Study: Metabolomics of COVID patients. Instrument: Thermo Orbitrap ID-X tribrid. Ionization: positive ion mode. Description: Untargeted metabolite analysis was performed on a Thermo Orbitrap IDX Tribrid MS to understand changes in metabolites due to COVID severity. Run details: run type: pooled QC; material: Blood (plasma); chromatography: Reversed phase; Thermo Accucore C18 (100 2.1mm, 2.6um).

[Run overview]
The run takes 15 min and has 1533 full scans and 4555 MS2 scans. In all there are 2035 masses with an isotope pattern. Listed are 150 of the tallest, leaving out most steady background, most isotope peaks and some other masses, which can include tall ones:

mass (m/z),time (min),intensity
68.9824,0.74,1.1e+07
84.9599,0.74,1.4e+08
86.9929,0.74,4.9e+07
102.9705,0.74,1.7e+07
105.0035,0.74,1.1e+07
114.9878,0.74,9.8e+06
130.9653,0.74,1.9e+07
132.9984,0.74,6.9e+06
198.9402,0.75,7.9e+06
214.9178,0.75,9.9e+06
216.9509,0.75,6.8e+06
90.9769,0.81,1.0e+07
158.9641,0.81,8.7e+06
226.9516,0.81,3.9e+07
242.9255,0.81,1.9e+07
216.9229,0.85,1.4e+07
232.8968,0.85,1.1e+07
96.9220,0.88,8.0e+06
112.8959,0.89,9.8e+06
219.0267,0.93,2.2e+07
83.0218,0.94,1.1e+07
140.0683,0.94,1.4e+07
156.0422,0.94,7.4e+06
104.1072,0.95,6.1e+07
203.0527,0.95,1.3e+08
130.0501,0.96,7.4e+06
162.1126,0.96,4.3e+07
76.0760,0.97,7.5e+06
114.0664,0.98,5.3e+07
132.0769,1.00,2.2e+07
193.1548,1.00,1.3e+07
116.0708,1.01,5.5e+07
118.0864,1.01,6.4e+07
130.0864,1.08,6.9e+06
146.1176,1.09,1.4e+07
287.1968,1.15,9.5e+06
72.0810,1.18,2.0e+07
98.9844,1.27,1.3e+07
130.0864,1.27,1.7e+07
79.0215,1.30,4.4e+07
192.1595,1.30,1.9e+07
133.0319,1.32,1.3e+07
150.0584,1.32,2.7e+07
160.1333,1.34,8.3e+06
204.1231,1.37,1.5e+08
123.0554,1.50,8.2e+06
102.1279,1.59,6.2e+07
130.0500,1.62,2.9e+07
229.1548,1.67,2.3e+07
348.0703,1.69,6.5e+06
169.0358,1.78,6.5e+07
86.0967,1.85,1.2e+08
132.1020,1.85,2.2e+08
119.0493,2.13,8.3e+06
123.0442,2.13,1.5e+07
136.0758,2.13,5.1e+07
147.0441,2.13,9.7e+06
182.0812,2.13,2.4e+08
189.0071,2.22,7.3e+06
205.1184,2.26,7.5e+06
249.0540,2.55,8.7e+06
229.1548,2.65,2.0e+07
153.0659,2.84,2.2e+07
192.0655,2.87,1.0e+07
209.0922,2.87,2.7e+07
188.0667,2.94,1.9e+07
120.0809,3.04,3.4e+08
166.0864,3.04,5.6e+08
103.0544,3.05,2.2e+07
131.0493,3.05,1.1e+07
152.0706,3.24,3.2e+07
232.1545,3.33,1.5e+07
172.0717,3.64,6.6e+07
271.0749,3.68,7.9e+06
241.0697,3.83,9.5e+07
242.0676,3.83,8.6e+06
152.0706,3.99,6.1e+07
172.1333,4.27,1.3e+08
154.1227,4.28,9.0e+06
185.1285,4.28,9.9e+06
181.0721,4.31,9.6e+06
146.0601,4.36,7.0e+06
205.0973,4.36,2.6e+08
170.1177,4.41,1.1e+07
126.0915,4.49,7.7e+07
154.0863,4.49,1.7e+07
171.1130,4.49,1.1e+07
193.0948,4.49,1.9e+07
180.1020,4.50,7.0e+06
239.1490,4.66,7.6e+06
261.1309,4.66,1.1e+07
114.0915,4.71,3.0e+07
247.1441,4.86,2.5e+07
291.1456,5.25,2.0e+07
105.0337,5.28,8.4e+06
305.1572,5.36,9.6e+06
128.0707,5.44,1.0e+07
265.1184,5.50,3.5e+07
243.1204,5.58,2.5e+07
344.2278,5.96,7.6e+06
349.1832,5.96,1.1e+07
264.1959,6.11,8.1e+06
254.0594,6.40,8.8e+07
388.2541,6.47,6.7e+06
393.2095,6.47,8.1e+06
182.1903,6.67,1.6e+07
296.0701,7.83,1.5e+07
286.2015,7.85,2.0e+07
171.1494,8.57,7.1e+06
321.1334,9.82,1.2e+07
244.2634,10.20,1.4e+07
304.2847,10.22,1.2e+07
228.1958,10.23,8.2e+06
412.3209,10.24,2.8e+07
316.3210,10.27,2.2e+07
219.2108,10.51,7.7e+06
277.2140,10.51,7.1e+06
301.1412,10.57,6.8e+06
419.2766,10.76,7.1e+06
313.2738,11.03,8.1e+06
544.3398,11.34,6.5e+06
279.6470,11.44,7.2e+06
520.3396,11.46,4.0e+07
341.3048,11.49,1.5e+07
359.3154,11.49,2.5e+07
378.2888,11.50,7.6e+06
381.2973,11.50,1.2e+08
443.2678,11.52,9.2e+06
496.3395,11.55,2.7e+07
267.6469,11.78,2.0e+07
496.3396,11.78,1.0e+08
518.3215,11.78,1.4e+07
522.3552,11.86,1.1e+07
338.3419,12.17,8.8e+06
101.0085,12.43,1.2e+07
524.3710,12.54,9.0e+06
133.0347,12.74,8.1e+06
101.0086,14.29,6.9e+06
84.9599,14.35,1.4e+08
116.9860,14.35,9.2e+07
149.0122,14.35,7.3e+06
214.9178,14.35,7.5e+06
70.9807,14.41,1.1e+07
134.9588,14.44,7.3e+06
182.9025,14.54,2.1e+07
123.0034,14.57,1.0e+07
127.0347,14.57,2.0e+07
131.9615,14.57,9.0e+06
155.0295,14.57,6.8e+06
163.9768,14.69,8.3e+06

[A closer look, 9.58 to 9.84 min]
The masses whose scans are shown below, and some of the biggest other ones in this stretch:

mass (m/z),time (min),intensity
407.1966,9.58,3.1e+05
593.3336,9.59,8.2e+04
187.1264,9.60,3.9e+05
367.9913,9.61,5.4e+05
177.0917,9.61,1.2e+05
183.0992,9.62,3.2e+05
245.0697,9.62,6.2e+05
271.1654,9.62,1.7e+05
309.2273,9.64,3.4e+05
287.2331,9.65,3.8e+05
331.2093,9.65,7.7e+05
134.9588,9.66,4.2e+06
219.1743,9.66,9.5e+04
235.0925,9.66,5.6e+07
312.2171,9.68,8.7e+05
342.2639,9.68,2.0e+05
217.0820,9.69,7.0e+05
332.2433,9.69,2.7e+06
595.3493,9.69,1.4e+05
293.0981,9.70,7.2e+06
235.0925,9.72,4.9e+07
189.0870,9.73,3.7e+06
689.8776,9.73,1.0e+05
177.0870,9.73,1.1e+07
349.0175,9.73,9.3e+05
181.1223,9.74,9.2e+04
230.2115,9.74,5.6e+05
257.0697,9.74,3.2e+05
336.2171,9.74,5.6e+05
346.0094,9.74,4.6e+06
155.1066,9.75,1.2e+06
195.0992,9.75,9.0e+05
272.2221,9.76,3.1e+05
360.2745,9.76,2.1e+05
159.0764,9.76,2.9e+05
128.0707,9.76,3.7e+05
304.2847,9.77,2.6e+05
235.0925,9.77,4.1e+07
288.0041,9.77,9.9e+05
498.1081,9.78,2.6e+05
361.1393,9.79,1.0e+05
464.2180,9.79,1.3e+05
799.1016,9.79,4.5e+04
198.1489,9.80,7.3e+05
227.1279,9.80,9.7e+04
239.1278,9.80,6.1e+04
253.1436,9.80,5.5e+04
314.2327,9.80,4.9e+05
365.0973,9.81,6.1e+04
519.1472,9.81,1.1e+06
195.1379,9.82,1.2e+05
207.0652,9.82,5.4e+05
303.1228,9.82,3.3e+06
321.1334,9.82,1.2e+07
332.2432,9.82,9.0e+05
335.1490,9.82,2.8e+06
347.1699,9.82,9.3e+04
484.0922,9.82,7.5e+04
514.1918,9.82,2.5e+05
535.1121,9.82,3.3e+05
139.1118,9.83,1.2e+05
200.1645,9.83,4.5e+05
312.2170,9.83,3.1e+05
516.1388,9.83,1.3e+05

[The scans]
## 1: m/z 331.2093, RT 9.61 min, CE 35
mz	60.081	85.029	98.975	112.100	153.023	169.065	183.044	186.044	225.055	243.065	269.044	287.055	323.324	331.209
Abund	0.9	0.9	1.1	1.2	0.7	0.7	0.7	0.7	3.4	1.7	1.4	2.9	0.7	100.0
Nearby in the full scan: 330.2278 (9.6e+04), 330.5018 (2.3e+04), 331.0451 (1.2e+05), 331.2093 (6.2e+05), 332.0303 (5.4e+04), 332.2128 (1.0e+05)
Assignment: Composition C15H32NaO6+; not identified further. This ion alone may not settle the call.

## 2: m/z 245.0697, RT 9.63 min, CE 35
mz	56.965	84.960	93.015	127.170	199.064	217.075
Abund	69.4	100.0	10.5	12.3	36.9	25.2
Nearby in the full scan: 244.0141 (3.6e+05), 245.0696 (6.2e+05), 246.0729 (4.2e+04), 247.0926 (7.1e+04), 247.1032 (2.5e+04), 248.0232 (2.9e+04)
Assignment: Losses from the precursor: CO to 217.075, CH2O2 to 199.064. No confident formula. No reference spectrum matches.

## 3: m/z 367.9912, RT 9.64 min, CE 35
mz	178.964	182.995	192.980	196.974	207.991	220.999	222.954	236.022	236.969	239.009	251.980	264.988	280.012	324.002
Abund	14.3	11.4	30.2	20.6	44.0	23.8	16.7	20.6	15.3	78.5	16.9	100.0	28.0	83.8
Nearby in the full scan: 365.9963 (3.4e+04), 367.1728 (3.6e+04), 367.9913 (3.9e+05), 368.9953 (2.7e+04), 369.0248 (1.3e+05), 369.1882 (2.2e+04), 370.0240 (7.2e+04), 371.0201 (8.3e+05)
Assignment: Probably not a sample metabolite as such: iron adduct ion, FeC9H14NO11+.

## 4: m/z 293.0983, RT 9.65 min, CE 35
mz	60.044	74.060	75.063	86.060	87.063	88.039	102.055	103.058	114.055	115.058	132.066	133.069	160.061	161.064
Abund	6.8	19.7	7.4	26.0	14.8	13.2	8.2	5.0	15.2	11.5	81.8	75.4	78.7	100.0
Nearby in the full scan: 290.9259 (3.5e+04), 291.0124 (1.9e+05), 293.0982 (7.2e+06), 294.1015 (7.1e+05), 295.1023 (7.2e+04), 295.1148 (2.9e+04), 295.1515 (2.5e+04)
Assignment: [M+H]+ of C10H16N2O8, probably EDTA, O=C(O)CN(CCN(CC(=O)O)CC(=O)O)CC(=O)O.
Structure candidates for C10H16N2O8 [M+H]+, most likely first: EDTA, O=C(O)CN(CCN(CC(=O)O)CC(=O)O)CC(=O)O (90%) | not listed (10%)
Peak formulas, by exact mass: 160.061 = C6H10NO4+ | 132.066 = C5H10NO3+ | 114.055 = C5H8NO2+ | 102.055 = C4H8NO2+ | 88.039 = C3H6NO2+ | 86.060 = C4H8NO+ | 74.060 = C3H8NO+ | 60.044 = C2H6NO+

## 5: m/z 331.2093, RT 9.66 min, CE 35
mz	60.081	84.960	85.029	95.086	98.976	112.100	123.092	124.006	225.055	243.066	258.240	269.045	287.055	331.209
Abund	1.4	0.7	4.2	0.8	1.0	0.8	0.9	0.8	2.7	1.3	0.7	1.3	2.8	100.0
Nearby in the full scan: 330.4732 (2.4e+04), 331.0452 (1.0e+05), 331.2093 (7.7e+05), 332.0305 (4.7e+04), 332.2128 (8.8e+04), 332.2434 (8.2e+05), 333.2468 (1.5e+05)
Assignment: Composition C15H32NaO6+; not identified further. This ion alone may not settle the call.

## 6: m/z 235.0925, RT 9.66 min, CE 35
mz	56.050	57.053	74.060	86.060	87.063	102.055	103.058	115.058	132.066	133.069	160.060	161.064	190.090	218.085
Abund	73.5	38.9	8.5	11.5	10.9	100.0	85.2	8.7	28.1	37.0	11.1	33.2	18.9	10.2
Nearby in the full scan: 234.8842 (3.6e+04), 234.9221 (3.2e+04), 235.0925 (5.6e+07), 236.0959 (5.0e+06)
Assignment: [M+H]+ of C8H14N2O6; best candidate, uncertain: Ethylenediaminetriacetic acid, O=C(O)CNCCN(CC(=O)O)CC(=O)O. Much of the strong signal is not assigned to this ion.

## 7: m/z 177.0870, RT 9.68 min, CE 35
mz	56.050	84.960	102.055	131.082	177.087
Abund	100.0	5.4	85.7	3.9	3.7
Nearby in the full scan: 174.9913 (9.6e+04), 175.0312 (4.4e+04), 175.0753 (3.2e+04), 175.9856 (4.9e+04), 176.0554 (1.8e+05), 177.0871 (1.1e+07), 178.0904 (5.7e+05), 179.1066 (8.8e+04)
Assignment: Ion C6H13N2O4+, likely [M+H]+ of C6H12N2O4; structure open. Likely class: Carboxylic acids and derivatives.
Structure candidates for C6H12N2O4 [M+H]+, most likely first: Ethylenediaminediacetic acid, O=C(O)CNCCNCC(=O)O (41%) | 2-[2-aminoethyl(carboxymethyl)amino]acetic acid, NCCN(CC(=O)O)CC(=O)O (11%) | not listed (48%)
Peak formulas, by exact mass: 177.087 = C6H13N2O4+ (precursor) | 102.055 = C4H8NO2+ (loss of C2H5NO2) | 56.050 = C3H6N+

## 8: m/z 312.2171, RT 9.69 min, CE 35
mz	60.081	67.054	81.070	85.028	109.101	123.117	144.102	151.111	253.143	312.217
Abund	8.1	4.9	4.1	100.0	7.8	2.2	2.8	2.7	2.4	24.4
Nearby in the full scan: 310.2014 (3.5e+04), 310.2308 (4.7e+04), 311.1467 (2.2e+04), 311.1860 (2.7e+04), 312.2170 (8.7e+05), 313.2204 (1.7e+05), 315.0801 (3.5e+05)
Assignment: Lipid: CAR 10:2 (C17H29NO4, [M+H]+). Double-bond position and branching are not determined.
Peak formulas, by exact mass: 312.217 = C17H30NO4+ (precursor) | 109.101 = C8H13+ | 85.028 = C4H5O2+ | 81.070 = C6H9+ | 67.054 = C5H7+ | 60.081 = C3H10N+

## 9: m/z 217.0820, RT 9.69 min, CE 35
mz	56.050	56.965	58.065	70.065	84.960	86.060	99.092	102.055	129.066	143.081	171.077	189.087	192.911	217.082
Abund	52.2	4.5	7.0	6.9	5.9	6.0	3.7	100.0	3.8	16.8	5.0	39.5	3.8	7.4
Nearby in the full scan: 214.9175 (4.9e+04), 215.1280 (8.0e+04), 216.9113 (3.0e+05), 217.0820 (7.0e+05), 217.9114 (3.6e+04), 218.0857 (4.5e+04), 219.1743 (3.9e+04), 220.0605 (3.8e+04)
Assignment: Ion C8H13N2O5+, likely [M+H]+ of C8H12N2O5; structure open. Likely class: Carboxylic acids and derivatives.
Structure candidates, most likely first: 2-[4-(carboxymethyl)-3-oxopiperazin-1-yl]acetic acid, O=C(O)CN1CCN(CC(=O)O)C(=O)C1 as [M+H]+ (29%) | Ethylenediaminetriacetic acid, O=C(O)CNCCN(CC(=O)O)CC(=O)O as [M+H-H2O]+ (18%) | not listed (53%)
Peak formulas, by exact mass: 217.082 = C8H13N2O5+ (precursor) | 189.087 = C7H13N2O4+ (loss of CO) | 171.077 = C7H11N2O3+ (loss of CH2O2) | 143.081 = C6H11N2O2+ (loss of C2H2O3) | 102.055 = C4H8NO2+ | 86.060 = C4H8NO+ | 70.065 = C4H8N+ | 58.065 = C3H8N+ | 56.050 = C3H6N+

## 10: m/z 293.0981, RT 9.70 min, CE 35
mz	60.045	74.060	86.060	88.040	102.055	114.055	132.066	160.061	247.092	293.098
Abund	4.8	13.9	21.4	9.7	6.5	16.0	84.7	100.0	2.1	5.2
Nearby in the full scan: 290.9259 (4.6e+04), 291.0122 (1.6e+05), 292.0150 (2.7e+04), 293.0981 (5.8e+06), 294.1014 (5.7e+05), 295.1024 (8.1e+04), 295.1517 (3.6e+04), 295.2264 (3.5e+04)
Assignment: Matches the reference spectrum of EDTA. Formula C10H16N2O8, ion [M+H]+, structure O=C(O)CN(CCN(CC(=O)O)CC(=O)O)CC(=O)O. Compound class: Organic acids and derivatives > Carboxylic acids and derivatives.
Peak formulas, by exact mass: 293.098 = C10H17N2O8+ (precursor) | 247.092 = C9H15N2O6+ (loss of CH2O2) | 160.061 = C6H10NO4+ | 132.066 = C5H10NO3+ | 114.055 = C5H8NO2+ | 102.055 = C4H8NO2+ | 88.040 = C3H6NO2+ | 86.060 = C4H8NO+ | 74.060 = C3H8NO+ | 60.045 = C2H6NO+

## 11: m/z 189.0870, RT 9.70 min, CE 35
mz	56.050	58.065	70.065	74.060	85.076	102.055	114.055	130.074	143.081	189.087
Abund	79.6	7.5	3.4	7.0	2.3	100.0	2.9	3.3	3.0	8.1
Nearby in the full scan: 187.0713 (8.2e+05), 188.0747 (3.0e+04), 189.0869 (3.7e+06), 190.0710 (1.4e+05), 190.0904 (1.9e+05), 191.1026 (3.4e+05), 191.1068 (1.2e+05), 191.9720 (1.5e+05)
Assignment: Composition C7H13N2O4+; not identified further. Likely class: Carboxylic acids and derivatives.
Peak formulas, by exact mass: 189.087 = C7H13N2O4+ (precursor) | 102.055 = C4H8NO2+ (loss of C3H5NO2) | 74.060 = C3H8NO+ | 58.065 = C3H8N+ | 56.050 = C3H6N+

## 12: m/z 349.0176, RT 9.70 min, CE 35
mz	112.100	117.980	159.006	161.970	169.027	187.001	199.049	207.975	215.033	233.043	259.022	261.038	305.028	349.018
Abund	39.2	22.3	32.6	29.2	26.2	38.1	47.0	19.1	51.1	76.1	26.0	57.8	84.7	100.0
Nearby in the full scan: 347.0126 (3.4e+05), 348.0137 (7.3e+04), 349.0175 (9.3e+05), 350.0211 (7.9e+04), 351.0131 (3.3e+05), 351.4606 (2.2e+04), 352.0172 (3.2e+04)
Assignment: Losses from the precursor: CO2 to 305.028. No confident formula. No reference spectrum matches.

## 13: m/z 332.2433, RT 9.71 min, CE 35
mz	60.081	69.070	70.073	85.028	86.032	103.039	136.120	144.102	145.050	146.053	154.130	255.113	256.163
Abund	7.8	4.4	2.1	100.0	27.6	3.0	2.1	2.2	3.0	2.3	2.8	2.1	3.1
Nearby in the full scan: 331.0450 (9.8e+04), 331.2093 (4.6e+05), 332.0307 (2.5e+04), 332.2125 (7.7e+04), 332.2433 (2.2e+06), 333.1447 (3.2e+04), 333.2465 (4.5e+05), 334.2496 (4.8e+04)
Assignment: Fragments are those of a acylcarnitine. Mass fits CAR 10:0;O, C17H33NO5, as [M+H]+.
Peak formulas, by exact mass: 85.028 = C4H5O2+ | 69.070 = C5H9+ | 60.081 = C3H10N+

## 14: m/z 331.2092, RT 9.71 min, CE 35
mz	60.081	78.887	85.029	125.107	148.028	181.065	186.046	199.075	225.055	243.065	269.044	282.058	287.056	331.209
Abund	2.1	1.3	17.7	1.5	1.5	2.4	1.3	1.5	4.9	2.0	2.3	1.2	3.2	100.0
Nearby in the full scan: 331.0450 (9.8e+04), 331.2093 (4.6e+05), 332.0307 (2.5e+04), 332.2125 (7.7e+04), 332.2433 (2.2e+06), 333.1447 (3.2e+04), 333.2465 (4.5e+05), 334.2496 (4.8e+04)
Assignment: [M+Na]+ of C15H32O6; best candidate, uncertain: PPG (5), CC(O)COC(C)COC(C)COC(C)COC(C)CO. Likely class: Organooxygen compounds. This ion alone may not settle the call.
Peak formulas, by exact mass: 331.209 = C15H32NaO6+ (precursor) | 85.029 = C4H5O2+

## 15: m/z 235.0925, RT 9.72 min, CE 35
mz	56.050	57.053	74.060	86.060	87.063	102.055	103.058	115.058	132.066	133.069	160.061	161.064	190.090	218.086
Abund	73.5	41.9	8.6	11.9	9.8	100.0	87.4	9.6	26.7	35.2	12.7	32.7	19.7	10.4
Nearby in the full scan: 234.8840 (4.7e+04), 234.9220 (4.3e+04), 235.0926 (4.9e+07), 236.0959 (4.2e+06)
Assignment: [M+H]+ of C8H14N2O6; best candidate, uncertain: Ethylenediaminetriacetic acid, O=C(O)CNCCN(CC(=O)O)CC(=O)O. Much of the strong signal is not assigned to this ion.

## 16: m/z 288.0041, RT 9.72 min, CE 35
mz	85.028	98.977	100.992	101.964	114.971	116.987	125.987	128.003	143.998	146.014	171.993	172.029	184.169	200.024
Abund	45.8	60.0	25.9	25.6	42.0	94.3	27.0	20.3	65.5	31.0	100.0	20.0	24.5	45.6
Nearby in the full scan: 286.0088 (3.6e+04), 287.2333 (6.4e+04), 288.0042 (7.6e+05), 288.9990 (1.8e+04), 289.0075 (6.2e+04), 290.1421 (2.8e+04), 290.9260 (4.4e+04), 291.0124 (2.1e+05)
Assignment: Fragments with one fitting formula: 85.028 C4H5O2+. No confident formula. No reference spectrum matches.

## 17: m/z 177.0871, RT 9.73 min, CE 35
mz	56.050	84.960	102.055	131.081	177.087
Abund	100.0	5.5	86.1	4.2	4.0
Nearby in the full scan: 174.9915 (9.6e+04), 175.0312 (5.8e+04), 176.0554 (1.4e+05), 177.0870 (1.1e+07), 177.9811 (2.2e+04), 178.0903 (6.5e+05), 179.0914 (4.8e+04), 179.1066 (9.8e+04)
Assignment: Ion C6H13N2O4+, likely [M+H]+ of C6H12N2O4; structure open. Likely class: Carboxylic acids and derivatives.
Structure candidates for C6H12N2O4 [M+H]+, most likely first: Ethylenediaminediacetic acid, O=C(O)CNCCNCC(=O)O (41%) | 2-amino-3-(carboxymethylamino)butanoic acid, CC(NCC(=O)O)C(N)C(=O)O (5%) | 2-amino-4-(carboxymethylamino)butanoic acid, NC(CCNCC(=O)O)C(=O)O (in silico) (3%) | not listed (51%)
Peak formulas, by exact mass: 177.087 = C6H13N2O4+ (precursor) | 131.081 = C5H11N2O2+ (loss of CH2O2) | 102.055 = C4H8NO2+ (loss of C2H5NO2) | 56.050 = C3H6N+

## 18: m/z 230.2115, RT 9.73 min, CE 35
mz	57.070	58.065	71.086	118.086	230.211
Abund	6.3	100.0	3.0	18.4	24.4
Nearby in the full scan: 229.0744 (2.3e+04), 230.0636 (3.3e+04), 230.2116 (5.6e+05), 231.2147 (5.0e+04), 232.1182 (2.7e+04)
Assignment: Composition C13H28NO2+; not identified further.
Structure candidates for C13H28NO2 [M]+, most likely first: (2-methoxy-2-oxoethyl)-dimethyl-octylazanium, CCCCCCCC[N+](C)(C)CC(=O)OC (25%) | not listed (75%)
Peak formulas, by exact mass: 230.211 = C13H28NO2+ (precursor) | 118.086 = C5H12NO2+ | 58.065 = C3H8N+ | 57.070 = C4H9+

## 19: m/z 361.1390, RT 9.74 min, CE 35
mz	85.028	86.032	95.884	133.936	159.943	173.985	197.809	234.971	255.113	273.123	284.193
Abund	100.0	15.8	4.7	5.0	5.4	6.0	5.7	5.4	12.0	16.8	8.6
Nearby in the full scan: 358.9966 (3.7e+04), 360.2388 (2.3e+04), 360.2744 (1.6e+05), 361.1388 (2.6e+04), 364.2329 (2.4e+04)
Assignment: Ion C18H21N2O6+, likely [M+H]+ of C18H20N2O6; structure open. A better scan would help confirm this.
Peak formulas, by exact mass: 273.123 = C15H17N2O3+ (loss of C3H4O3) | 255.113 = C15H15N2O2+ | 85.028 = C4H5O2+

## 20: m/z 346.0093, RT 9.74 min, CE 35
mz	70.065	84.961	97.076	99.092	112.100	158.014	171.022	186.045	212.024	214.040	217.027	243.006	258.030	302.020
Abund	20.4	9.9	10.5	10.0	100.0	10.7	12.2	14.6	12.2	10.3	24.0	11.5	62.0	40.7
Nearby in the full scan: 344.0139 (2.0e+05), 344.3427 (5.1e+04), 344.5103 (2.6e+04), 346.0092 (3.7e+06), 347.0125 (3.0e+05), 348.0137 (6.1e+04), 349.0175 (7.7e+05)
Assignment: Probably not a sample metabolite as such: iron adduct ion, FeC10H14N2O8+. A better scan would help confirm this.

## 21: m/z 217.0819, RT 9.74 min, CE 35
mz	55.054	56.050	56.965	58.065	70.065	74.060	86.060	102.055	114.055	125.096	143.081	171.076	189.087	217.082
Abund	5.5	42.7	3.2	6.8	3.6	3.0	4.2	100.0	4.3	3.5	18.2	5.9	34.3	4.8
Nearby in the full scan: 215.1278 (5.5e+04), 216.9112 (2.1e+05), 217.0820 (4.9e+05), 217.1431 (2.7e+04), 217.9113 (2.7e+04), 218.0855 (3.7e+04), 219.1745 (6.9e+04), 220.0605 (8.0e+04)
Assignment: Ion C8H13N2O5+, likely [M+H]+ of C8H12N2O5; structure open. Likely class: Carboxylic acids and derivatives.
Structure candidates, most likely first: 2-[4-(carboxymethyl)-3-oxopiperazin-1-yl]acetic acid, O=C(O)CN1CCN(CC(=O)O)C(=O)C1 as [M+H]+ (29%) | Ethylenediaminetriacetic acid, O=C(O)CNCCN(CC(=O)O)CC(=O)O as [M+H-H2O]+ (18%) | not listed (53%)
Peak formulas, by exact mass: 217.082 = C8H13N2O5+ (precursor) | 189.087 = C7H13N2O4+ (loss of CO) | 171.076 = C7H11N2O3+ (loss of CH2O2) | 143.081 = C6H11N2O2+ (loss of C2H2O3) | 114.055 = C5H8NO2+ | 102.055 = C4H8NO2+ | 86.060 = C4H8NO+ | 58.065 = C3H8N+ | 56.050 = C3H6N+ | 55.054 = C4H7+

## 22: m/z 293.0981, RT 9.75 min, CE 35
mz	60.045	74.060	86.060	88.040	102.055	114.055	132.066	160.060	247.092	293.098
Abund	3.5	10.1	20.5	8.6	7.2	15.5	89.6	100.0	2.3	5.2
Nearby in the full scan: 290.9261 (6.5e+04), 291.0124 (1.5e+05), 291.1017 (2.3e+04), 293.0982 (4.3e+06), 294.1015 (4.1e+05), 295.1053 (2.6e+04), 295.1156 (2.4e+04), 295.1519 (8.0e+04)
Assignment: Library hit: EDTA; C10H16N2O8; [M+H]+; O=C(O)CN(CCN(CC(=O)O)CC(=O)O)CC(=O)O. (Carboxylic acids and derivatives).
Peak formulas, by exact mass: 293.098 = C10H17N2O8+ (precursor) | 247.092 = C9H15N2O6+ (loss of CH2O2) | 160.060 = C6H10NO4+ | 132.066 = C5H10NO3+ | 114.055 = C5H8NO2+ | 102.055 = C4H8NO2+ | 88.040 = C3H6NO2+ | 86.060 = C4H8NO+ | 74.060 = C3H8NO+ | 60.045 = C2H6NO+

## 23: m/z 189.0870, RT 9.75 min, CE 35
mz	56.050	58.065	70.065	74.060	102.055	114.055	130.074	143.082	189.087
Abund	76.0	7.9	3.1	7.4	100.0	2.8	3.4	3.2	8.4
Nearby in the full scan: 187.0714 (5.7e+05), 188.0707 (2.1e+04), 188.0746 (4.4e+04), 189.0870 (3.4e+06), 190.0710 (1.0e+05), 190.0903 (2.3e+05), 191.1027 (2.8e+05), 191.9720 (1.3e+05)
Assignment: Composition C7H13N2O4+; not identified further. Likely class: Carboxylic acids and derivatives.
Peak formulas, by exact mass: 189.087 = C7H13N2O4+ (precursor) | 102.055 = C4H8NO2+ (loss of C3H5NO2) | 74.060 = C3H8NO+ | 58.065 = C3H8N+ | 56.050 = C3H6N+

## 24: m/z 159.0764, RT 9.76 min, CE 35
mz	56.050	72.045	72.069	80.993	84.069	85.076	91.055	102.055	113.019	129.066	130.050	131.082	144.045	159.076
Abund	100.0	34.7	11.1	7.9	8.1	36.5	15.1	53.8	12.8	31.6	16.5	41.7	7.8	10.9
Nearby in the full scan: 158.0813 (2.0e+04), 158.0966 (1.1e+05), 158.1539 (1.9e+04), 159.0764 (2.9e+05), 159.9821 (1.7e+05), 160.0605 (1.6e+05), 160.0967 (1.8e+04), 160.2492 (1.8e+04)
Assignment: Composition C6H11N2O3+; not identified further.
Structure candidates for C6H10N2O3 [M+H]+, most likely first: 2-(2-oxopiperazin-1-yl)acetic acid, O=C(O)CN1CCNCC1=O (13%) | not listed (87%)
Peak formulas, by exact mass: 159.076 = C6H11N2O3+ (precursor) | 131.082 = C5H11N2O2+ (loss of CO) | 130.050 = C5H8NO3+ (loss of CH3N) | 129.066 = C5H9N2O2+ (loss of CH2O) | 102.055 = C4H8NO2+ (loss of C2H3NO) | 85.076 = C4H9N2+ (loss of C2H2O3) | 72.045 = C3H6NO+ (loss of C3H5NO2) | 56.050 = C3H6N+

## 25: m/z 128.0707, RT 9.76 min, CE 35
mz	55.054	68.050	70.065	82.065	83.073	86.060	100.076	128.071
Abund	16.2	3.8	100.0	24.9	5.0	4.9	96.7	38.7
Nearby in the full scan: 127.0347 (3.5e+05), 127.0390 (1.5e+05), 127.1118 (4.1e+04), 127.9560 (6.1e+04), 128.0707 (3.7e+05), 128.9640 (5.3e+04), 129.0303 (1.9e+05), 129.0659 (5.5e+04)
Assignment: Composition C6H10NO2+; not identified further.
Structure candidates for C6H9NO2 [M+H]+, most likely first: 5,6,7,7a-tetrahydro-3H-pyrrolo[1,2-c][1,3]oxazol-1-one, O=C1OCN2CCCC12 (21%) | not listed (79%)
Peak formulas, by exact mass: 128.071 = C6H10NO2+ (precursor) | 100.076 = C5H10NO+ (loss of CO) | 86.060 = C4H8NO+ (loss of C2H2O) | 82.065 = C5H8N+ (loss of CH2O2) | 70.065 = C4H8N+ (loss of C2H2O2) | 55.054 = C4H7+ (loss of C2H3NO2)

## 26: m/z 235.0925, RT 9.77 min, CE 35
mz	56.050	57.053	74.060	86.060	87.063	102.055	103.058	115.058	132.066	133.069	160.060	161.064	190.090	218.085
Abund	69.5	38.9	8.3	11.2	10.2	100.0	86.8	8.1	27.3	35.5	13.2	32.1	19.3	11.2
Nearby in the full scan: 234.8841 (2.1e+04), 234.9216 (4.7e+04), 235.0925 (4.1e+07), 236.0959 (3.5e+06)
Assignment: [M+H]+ of C8H14N2O6; best candidate, uncertain: Ethylenediaminetriacetic acid, O=C(O)CNCCN(CC(=O)O)CC(=O)O. Much of the strong signal is not assigned to this ion.

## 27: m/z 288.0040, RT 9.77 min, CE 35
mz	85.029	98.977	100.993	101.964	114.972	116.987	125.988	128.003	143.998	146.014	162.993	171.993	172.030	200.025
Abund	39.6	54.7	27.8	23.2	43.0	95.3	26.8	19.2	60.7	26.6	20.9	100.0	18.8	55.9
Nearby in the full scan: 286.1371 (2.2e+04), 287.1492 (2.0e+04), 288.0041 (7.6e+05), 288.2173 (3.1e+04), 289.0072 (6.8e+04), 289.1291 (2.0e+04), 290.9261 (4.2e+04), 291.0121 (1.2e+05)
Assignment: Fragments with one fitting formula: 85.029 C4H5O2+. No confident formula. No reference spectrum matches.

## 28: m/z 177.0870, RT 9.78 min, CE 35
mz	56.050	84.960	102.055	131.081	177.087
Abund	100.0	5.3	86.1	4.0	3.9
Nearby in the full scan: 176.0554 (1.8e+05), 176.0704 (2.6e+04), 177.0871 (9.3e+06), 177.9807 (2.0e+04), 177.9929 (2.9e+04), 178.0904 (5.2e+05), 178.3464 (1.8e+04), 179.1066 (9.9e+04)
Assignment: Ion C6H13N2O4+, likely [M+H]+ of C6H12N2O4; structure open. Likely class: Carboxylic acids and derivatives.
Structure candidates for C6H12N2O4 [M+H]+, most likely first: Ethylenediaminediacetic acid, O=C(O)CNCCNCC(=O)O (41%) | 2-[2-aminoethyl(carboxymethyl)amino]acetic acid, NCCN(CC(=O)O)CC(=O)O (11%) | not listed (48%)
Peak formulas, by exact mass: 177.087 = C6H13N2O4+ (precursor) | 102.055 = C4H8NO2+ (loss of C2H5NO2) | 56.050 = C3H6N+

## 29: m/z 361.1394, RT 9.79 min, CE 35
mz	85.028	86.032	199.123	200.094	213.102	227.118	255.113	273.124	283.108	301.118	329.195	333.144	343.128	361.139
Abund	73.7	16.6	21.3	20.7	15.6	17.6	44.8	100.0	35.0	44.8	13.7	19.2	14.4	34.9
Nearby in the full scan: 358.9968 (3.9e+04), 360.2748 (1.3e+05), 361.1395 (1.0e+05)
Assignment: Ion C18H21N2O6+, likely [M+H]+ of C18H20N2O6; structure open.
Peak formulas, by exact mass: 361.139 = C18H21N2O6+ (precursor) | 333.144 = C17H21N2O5+ (loss of CO) | 301.118 = C16H17N2O4+ (loss of C2H4O2) | 283.108 = C16H15N2O3+ (loss of C2H6O3) | 273.124 = C15H17N2O3+ (loss of C3H4O3) | 255.113 = C15H15N2O2+ | 227.118 = C14H15N2O+ | 213.102 = C13H13N2O+ | 200.094 = C12H12N2O+• | 199.123 = C13H15N2+ | 85.028 = C4H5O2+

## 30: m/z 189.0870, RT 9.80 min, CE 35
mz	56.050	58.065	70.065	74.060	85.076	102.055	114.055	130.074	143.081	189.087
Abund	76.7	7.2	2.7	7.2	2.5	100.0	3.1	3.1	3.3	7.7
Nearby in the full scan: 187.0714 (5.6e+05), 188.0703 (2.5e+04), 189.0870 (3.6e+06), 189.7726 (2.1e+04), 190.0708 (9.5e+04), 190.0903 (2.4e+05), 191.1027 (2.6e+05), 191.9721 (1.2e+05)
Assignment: Composition C7H13N2O4+; not identified further. Likely class: Carboxylic acids and derivatives.
Peak formulas, by exact mass: 189.087 = C7H13N2O4+ (precursor) | 102.055 = C4H8NO2+ (loss of C3H5NO2) | 74.060 = C3H8NO+ | 58.065 = C3H8N+ | 56.050 = C3H6N+

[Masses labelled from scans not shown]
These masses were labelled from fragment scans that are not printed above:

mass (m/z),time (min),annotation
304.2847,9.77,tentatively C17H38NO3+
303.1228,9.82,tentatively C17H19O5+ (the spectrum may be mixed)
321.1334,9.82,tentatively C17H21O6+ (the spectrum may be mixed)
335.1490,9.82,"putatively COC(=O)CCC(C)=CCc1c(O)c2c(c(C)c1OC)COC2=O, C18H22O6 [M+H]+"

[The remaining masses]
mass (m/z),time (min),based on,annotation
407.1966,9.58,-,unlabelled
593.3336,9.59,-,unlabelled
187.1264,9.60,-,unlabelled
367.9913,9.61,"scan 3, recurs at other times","probably an iron adduct ion (perhaps background, or a peak's tail)"
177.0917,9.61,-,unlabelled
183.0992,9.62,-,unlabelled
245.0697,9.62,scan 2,unlabelled
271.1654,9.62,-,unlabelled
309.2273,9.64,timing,"probably [M+H]+ of the molecule that gives 331.2093 (tentatively PPG (5)), usually a lab contaminant"
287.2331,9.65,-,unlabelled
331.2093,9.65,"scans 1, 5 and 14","tentatively PPG (5), C15H32O6 [M+Na]+, usually a lab contaminant"
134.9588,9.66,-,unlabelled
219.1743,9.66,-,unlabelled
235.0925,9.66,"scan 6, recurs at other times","tentatively Ethylenediaminetriacetic acid, C8H14N2O6 [M+H]+ (the spectrum may be mixed) (perhaps background, or a peak's tail)"
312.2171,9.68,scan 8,"CAR 10:2, C17H29NO4 [M+H]+"
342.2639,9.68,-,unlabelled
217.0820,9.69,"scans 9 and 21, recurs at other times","probably C8H12N2O5 [M+H]+ (perhaps background, or a peak's tail)"
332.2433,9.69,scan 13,"CAR 10:0;O, C17H33NO5 [M+H]+"
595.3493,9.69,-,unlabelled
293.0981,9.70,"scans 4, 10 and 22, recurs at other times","likely EDTA, C10H16N2O8 [M+H]+, usually a lab contaminant (perhaps background, or a peak's tail)"
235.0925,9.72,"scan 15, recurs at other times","tentatively Ethylenediaminetriacetic acid, C8H14N2O6 [M+H]+ (the spectrum may be mixed) (perhaps background, or a peak's tail)"
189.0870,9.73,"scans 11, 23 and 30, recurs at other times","C7H13N2O4+ (perhaps background, or a peak's tail)"
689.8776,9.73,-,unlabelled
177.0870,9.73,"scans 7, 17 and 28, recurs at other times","probably C6H12N2O4 [M+H]+ (perhaps background, or a peak's tail)"
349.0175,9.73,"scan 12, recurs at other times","unlabelled (perhaps background, or a peak's tail)"
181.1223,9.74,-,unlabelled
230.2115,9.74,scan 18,C13H28NO2+
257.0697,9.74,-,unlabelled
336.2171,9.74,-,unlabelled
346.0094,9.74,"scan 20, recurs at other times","probably an iron adduct ion (perhaps background, or a peak's tail)"
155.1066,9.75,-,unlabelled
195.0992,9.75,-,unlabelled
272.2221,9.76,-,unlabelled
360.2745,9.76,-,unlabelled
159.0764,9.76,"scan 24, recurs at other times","C6H11N2O3+ (perhaps background, or a peak's tail)"
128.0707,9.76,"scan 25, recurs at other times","C6H10NO2+ (perhaps background, or a peak's tail)"
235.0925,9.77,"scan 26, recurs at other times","tentatively Ethylenediaminetriacetic acid, C8H14N2O6 [M+H]+ (the spectrum may be mixed) (perhaps background, or a peak's tail)"
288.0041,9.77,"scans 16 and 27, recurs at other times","unlabelled (perhaps background, or a peak's tail)"
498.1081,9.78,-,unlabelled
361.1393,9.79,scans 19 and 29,probably C18H20N2O6 [M+H]+
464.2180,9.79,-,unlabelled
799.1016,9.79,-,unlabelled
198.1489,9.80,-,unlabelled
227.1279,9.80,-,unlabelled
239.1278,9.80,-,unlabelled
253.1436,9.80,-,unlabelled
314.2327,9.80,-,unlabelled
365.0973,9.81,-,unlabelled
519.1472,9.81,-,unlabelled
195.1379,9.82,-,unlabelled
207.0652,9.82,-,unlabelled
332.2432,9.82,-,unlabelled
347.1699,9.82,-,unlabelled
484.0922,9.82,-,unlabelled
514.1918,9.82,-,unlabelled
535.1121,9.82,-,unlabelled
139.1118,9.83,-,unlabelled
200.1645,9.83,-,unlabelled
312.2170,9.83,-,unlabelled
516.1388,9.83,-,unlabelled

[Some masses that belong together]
- At 9.65 min, 2 masses probably come from one molecule, tentatively PPG (5) (C15H32O6), usually a lab contaminant: 331.2093 [M+Na]+ and 309.2273 [M+H]+.